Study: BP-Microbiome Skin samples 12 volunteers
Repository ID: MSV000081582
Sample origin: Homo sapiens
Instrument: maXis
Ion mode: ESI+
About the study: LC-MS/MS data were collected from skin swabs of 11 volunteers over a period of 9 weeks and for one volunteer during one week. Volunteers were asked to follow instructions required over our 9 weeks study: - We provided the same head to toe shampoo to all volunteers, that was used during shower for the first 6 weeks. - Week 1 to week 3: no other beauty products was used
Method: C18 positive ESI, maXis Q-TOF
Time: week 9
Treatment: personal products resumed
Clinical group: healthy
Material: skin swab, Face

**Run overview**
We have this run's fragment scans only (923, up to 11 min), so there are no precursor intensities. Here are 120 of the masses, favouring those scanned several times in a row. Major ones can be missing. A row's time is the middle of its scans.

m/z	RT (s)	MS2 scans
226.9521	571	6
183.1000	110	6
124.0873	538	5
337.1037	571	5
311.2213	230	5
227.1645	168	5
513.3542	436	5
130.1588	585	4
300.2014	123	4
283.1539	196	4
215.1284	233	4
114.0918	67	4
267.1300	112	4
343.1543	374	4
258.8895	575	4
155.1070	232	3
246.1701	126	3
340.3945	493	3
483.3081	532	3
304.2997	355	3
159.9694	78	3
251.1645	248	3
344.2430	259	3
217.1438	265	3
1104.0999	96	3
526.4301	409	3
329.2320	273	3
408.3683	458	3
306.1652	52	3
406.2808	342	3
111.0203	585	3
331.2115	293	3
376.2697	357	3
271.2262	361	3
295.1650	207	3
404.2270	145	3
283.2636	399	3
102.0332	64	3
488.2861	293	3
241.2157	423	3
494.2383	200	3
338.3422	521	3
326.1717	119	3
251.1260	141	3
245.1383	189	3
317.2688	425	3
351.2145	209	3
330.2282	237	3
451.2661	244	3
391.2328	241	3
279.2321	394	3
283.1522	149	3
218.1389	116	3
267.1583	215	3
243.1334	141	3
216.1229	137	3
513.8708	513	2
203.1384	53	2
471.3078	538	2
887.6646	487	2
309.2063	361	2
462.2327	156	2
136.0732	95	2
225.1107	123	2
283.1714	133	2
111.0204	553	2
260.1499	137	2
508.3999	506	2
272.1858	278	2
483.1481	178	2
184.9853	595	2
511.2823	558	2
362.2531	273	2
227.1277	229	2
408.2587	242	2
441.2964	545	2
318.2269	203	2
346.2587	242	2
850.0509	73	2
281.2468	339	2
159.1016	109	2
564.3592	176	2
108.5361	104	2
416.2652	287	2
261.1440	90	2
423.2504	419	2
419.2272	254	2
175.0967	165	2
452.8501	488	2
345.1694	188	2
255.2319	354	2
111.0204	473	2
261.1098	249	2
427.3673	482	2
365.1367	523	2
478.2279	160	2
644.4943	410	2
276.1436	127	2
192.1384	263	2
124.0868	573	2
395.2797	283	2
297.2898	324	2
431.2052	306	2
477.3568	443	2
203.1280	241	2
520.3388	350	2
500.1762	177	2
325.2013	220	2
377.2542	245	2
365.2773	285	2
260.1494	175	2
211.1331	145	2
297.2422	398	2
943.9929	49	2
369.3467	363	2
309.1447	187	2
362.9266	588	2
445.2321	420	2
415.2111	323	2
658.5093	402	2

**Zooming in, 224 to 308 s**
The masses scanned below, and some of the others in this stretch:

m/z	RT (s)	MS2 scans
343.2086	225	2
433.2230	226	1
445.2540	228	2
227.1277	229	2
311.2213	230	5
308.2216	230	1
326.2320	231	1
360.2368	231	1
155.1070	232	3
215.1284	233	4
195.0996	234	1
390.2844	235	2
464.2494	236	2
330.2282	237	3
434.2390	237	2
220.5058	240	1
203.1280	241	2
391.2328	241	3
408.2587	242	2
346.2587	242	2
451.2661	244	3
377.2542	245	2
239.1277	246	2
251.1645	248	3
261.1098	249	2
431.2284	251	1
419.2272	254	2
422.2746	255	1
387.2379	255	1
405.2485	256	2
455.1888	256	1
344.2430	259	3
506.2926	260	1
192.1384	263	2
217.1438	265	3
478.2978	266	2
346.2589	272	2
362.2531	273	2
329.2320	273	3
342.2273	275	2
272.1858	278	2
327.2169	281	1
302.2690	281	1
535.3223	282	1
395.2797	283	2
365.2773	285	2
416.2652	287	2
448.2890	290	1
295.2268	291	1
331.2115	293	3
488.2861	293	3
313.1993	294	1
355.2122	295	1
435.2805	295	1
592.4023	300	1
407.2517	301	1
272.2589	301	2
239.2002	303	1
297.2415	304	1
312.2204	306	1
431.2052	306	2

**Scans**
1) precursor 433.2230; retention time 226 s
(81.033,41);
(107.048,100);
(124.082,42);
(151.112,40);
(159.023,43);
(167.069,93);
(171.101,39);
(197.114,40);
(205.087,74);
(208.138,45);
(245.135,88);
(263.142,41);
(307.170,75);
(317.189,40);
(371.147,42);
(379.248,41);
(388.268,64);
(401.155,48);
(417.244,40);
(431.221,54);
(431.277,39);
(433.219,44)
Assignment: Ion formula probably C24H33O7+. A better scan would help confirm this. Much of the strong signal is not assigned to this ion.

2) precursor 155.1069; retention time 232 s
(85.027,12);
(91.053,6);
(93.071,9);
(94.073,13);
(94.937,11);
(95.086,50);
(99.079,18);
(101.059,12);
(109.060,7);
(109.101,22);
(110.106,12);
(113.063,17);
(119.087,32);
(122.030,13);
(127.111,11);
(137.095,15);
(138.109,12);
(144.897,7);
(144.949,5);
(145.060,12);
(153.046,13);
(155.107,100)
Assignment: Ion C9H15O2+, likely [M+H]+ of C9H14O2; structure open.
Possible structures for C9H14O2 [M+H]+ (probability):
  0.16 Octahydrocoumarin, trans-(-)-, O=C1CCC2CCCCC2O1
  0.16 5-pent-1-enyloxolan-2-one, CCCC=CC1CCC(=O)O1
  0.05 5-(3-methylbut-1-enyl)oxolan-2-one, CC(C)C=CC1CCC(=O)O1
  0.03 5-(2,2-dimethylcyclopropyl)oxolan-2-one, CC1(C)CC1C1CCC(=O)O1
  0.60 none of these

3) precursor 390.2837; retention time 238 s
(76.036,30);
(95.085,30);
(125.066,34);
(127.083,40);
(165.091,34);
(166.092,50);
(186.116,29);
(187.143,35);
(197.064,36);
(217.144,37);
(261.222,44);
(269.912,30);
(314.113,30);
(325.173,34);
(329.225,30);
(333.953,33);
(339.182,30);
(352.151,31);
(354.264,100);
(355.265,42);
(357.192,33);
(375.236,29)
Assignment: Losses from the precursor: 2 H2O to 354.264.

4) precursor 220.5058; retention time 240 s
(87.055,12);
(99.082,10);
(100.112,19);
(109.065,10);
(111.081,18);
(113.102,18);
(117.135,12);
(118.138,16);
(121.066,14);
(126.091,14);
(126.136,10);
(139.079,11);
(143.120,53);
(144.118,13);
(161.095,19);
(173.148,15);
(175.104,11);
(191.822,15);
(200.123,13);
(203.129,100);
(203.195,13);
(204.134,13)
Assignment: No annotation.

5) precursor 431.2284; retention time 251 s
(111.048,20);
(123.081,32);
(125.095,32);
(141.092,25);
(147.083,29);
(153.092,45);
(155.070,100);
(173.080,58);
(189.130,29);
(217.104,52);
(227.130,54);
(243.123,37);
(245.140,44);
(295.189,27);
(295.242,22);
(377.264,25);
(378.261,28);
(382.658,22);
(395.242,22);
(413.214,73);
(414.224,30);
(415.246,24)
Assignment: Ion formula probably C21H35O9+. The call may need more than this one scan.

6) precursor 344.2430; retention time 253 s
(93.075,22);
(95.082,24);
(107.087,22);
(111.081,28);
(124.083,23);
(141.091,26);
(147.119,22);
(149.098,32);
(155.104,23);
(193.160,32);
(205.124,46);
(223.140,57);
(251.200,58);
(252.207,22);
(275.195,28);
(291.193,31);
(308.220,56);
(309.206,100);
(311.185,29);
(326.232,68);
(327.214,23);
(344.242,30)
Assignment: Ion formula probably C18H34NO5+.

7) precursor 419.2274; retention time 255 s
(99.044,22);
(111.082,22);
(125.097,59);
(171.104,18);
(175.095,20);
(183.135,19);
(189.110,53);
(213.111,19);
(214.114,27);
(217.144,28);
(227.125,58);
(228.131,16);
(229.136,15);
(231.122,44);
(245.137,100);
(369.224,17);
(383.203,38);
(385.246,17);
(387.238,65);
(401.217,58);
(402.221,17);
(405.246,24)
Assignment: Losses from the precursor: H2O to 401.217, 2 H2O to 383.203. Ion formula probably C20H35O9+.

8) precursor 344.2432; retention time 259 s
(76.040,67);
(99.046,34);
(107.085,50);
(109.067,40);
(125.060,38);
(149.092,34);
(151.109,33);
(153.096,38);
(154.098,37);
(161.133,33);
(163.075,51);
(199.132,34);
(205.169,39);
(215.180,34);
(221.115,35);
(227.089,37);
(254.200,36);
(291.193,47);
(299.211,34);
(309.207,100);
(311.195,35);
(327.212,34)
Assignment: Losses from the precursor: H2O + NH3 to 309.207. Ion formula probably C18H34NO5+. Much of the strong signal is not assigned to this ion.

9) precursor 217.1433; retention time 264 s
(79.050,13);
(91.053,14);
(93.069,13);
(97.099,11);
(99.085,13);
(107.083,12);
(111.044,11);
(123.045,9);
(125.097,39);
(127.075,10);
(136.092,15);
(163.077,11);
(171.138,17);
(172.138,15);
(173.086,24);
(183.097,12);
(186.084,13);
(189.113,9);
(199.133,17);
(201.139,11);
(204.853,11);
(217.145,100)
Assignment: Losses from the precursor: H2O to 199.133, C2H4 to 189.113, CH2O2 to 171.138. Ion C11H21O4+, likely [M+H]+ of C11H20O4; structure open.

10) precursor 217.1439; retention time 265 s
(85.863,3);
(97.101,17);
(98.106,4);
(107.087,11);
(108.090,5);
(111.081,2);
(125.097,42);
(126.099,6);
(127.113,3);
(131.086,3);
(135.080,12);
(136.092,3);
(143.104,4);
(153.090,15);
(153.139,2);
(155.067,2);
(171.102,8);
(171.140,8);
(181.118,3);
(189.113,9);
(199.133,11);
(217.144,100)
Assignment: Composition C11H21O4+; not identified further.

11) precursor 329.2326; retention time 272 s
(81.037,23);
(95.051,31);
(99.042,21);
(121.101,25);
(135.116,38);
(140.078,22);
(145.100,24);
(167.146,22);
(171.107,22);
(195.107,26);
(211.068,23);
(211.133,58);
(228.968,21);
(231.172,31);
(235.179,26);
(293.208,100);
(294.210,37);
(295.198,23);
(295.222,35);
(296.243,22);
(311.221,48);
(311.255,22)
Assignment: Losses from the precursor: H2O to 311.221. Ion formula probably C18H33O5+. Much of the strong signal is not assigned to this ion.

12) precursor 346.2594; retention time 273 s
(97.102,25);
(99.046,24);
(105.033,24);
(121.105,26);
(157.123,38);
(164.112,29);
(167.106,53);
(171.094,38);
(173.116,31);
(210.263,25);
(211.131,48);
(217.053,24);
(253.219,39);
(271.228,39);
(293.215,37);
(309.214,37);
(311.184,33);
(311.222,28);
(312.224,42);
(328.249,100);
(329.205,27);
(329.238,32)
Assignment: Losses from the precursor: H2O to 328.249, H2O + NH3 to 311.222, C2H5NO2 to 271.228. Ion formula probably C18H36NO5+. Much of the strong signal is not assigned to this ion.

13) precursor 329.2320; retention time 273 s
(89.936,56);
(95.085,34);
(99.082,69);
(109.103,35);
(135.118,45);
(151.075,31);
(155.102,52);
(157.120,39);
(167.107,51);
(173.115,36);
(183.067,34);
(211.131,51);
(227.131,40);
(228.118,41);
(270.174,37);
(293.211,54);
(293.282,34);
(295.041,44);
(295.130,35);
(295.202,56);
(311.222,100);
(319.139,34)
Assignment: Losses from the precursor: H2O to 311.222, 2 H2O to 293.211. Ion formula probably C18H33O5+. Much of the strong signal is not assigned to this ion.

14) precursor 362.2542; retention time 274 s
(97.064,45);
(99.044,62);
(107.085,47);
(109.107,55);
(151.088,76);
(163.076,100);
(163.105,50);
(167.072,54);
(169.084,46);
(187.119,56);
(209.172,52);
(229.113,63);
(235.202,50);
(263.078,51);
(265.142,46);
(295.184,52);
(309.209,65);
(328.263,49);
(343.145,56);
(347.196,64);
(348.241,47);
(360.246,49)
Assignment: Ion formula probably C18H36NO6+. The call may need more than this one scan. Much of the strong signal is not assigned to this ion.

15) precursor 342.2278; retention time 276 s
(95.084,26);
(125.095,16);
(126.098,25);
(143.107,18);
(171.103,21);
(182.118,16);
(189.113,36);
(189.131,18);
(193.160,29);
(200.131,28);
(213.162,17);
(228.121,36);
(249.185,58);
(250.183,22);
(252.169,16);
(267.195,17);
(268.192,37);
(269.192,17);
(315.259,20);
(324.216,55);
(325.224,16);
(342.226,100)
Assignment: Ion formula probably C18H32NO5+.

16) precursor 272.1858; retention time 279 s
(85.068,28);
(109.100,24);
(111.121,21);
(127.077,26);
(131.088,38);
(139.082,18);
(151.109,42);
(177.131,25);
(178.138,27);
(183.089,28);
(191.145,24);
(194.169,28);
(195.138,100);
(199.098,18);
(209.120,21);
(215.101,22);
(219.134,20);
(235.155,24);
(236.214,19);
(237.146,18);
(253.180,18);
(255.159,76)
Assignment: Losses from the precursor: NH3 to 255.159. Ion formula probably C14H26NO4+. Much of the strong signal is not assigned to this ion.

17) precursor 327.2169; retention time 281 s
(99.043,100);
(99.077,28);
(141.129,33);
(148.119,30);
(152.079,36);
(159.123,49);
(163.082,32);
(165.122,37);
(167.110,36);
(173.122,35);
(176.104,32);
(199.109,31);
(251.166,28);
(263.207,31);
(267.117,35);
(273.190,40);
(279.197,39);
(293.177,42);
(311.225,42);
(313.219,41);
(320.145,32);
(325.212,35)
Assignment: Ion formula probably C18H31O5+. Another ion of the same compound would help confirm this. Much of the strong signal is not assigned to this ion.

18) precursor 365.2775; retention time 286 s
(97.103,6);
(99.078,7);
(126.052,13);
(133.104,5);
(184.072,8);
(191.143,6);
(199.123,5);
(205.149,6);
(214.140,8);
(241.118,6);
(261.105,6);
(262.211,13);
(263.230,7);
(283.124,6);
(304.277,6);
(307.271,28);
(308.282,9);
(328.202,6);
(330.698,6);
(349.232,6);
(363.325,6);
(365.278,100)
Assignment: Ion formula probably C19H38N2NaO3+. A better scan would help confirm this.

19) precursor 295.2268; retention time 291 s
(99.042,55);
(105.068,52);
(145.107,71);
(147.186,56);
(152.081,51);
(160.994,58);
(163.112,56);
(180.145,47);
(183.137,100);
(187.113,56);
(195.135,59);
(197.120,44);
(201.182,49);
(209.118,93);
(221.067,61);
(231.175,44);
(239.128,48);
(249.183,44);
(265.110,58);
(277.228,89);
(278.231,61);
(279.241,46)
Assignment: Ion formula probably C18H31O3+. Much of the strong signal is not assigned to this ion.

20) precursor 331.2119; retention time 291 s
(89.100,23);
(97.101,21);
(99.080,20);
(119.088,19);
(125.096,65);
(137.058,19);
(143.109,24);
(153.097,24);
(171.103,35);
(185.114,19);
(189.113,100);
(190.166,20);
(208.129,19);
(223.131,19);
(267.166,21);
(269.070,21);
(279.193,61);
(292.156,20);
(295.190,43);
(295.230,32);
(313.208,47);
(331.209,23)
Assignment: Losses from the precursor: 2 H2O to 295.190. Fragments with one fitting formula: 97.101 C7H13+.

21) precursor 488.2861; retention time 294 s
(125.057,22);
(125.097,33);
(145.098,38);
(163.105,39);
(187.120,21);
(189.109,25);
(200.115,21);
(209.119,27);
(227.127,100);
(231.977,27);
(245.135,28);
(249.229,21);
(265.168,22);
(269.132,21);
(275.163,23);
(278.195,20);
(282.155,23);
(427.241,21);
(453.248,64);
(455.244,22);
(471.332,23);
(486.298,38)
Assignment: Losses from the precursor: H2O + NH3 to 453.248. Fragments with one fitting formula: 125.097 C8H13O+.

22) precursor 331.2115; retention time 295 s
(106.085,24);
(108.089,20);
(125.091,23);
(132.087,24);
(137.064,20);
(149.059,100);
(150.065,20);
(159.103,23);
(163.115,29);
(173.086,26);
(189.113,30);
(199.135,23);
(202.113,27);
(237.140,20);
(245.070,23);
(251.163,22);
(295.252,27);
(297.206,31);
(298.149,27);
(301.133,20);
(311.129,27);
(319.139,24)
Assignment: Fragments with one fitting formula: 106.085 C4H12NO2+.

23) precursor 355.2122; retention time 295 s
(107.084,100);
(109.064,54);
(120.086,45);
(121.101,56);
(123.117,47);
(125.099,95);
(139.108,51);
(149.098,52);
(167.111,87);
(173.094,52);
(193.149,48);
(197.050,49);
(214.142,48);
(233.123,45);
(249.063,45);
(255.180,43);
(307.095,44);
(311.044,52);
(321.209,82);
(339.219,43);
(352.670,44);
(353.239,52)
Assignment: Ion formula probably C19H31O6+. Much of the strong signal is not assigned to this ion.

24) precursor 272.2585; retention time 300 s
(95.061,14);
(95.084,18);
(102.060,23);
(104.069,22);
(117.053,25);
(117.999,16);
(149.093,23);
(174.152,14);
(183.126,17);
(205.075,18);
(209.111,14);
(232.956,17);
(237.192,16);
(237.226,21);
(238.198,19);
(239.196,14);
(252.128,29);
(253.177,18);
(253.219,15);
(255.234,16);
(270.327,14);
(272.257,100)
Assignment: Ion formula probably C16H34NO2+. Much of the strong signal is not assigned to this ion.

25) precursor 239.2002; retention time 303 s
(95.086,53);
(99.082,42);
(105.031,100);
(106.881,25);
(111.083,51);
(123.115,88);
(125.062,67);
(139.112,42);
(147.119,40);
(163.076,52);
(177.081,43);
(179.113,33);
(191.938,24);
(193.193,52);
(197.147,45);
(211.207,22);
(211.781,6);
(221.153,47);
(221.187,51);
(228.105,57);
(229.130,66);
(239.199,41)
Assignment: Ion formula probably C15H27O2+. Much of the strong signal is not assigned to this ion.

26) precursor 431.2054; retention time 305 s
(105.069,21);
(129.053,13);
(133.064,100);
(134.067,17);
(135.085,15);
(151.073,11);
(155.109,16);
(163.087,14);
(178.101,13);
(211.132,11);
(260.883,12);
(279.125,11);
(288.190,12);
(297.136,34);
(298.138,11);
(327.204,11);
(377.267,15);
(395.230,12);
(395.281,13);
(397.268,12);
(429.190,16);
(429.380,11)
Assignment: Ion formula probably C24H31O7+.

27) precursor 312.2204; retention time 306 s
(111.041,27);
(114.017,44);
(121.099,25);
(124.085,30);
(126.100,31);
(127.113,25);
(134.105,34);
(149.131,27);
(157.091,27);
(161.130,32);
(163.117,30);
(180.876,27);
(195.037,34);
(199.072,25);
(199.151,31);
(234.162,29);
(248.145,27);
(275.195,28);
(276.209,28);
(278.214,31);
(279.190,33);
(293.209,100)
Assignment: Fragments with one fitting formula: 127.113 C8H15O+.

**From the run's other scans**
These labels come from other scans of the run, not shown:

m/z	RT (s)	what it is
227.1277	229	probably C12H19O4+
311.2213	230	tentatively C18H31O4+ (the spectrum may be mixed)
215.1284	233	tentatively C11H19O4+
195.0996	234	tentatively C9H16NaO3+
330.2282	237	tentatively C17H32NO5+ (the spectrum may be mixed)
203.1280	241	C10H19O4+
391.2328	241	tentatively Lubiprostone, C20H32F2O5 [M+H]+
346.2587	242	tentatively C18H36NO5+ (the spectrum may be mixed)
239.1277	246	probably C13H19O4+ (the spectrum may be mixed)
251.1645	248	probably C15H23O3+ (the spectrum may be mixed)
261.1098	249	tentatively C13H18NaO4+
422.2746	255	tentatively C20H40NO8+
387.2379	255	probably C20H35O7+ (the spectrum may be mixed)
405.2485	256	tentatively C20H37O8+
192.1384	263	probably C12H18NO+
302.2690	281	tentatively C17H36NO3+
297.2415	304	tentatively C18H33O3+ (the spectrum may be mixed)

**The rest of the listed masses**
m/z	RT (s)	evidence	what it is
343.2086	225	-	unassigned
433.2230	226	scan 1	tentatively C24H33O7+ (the spectrum may be mixed)
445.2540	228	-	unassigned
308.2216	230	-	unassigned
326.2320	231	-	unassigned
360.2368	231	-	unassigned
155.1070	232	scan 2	probably C9H14O2 [M+H]+
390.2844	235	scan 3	unassigned
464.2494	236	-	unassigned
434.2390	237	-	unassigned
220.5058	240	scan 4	unassigned
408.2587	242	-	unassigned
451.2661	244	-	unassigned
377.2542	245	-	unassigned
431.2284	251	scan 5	tentatively C21H35O9+
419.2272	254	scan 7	tentatively C20H35O9+
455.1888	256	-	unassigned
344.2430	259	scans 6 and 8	tentatively C18H34NO5+
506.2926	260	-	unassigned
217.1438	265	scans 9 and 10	probably C11H20O4 [M+H]+
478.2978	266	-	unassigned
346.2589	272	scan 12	tentatively C18H36NO5+ (the spectrum may be mixed)
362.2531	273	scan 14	tentatively C18H36NO6+ (the spectrum may be mixed)
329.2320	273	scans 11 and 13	tentatively C18H33O5+ (the spectrum may be mixed)
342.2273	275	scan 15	tentatively C18H32NO5+
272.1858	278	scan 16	tentatively C14H26NO4+ (the spectrum may be mixed)
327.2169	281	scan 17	tentatively C18H31O5+ (the spectrum may be mixed)
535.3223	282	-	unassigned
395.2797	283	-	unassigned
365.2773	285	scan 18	tentatively C19H38N2NaO3+
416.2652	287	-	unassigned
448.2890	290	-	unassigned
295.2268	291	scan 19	tentatively C18H31O3+ (the spectrum may be mixed)
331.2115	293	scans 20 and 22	unassigned
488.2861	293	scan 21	unassigned
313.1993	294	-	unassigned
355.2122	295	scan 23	tentatively C19H31O6+ (the spectrum may be mixed)
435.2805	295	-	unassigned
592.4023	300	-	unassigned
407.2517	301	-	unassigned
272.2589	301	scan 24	tentatively C16H34NO2+ (the spectrum may be mixed)
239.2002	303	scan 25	tentatively C15H27O2+ (the spectrum may be mixed)
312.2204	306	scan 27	unassigned
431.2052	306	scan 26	tentatively C24H31O7+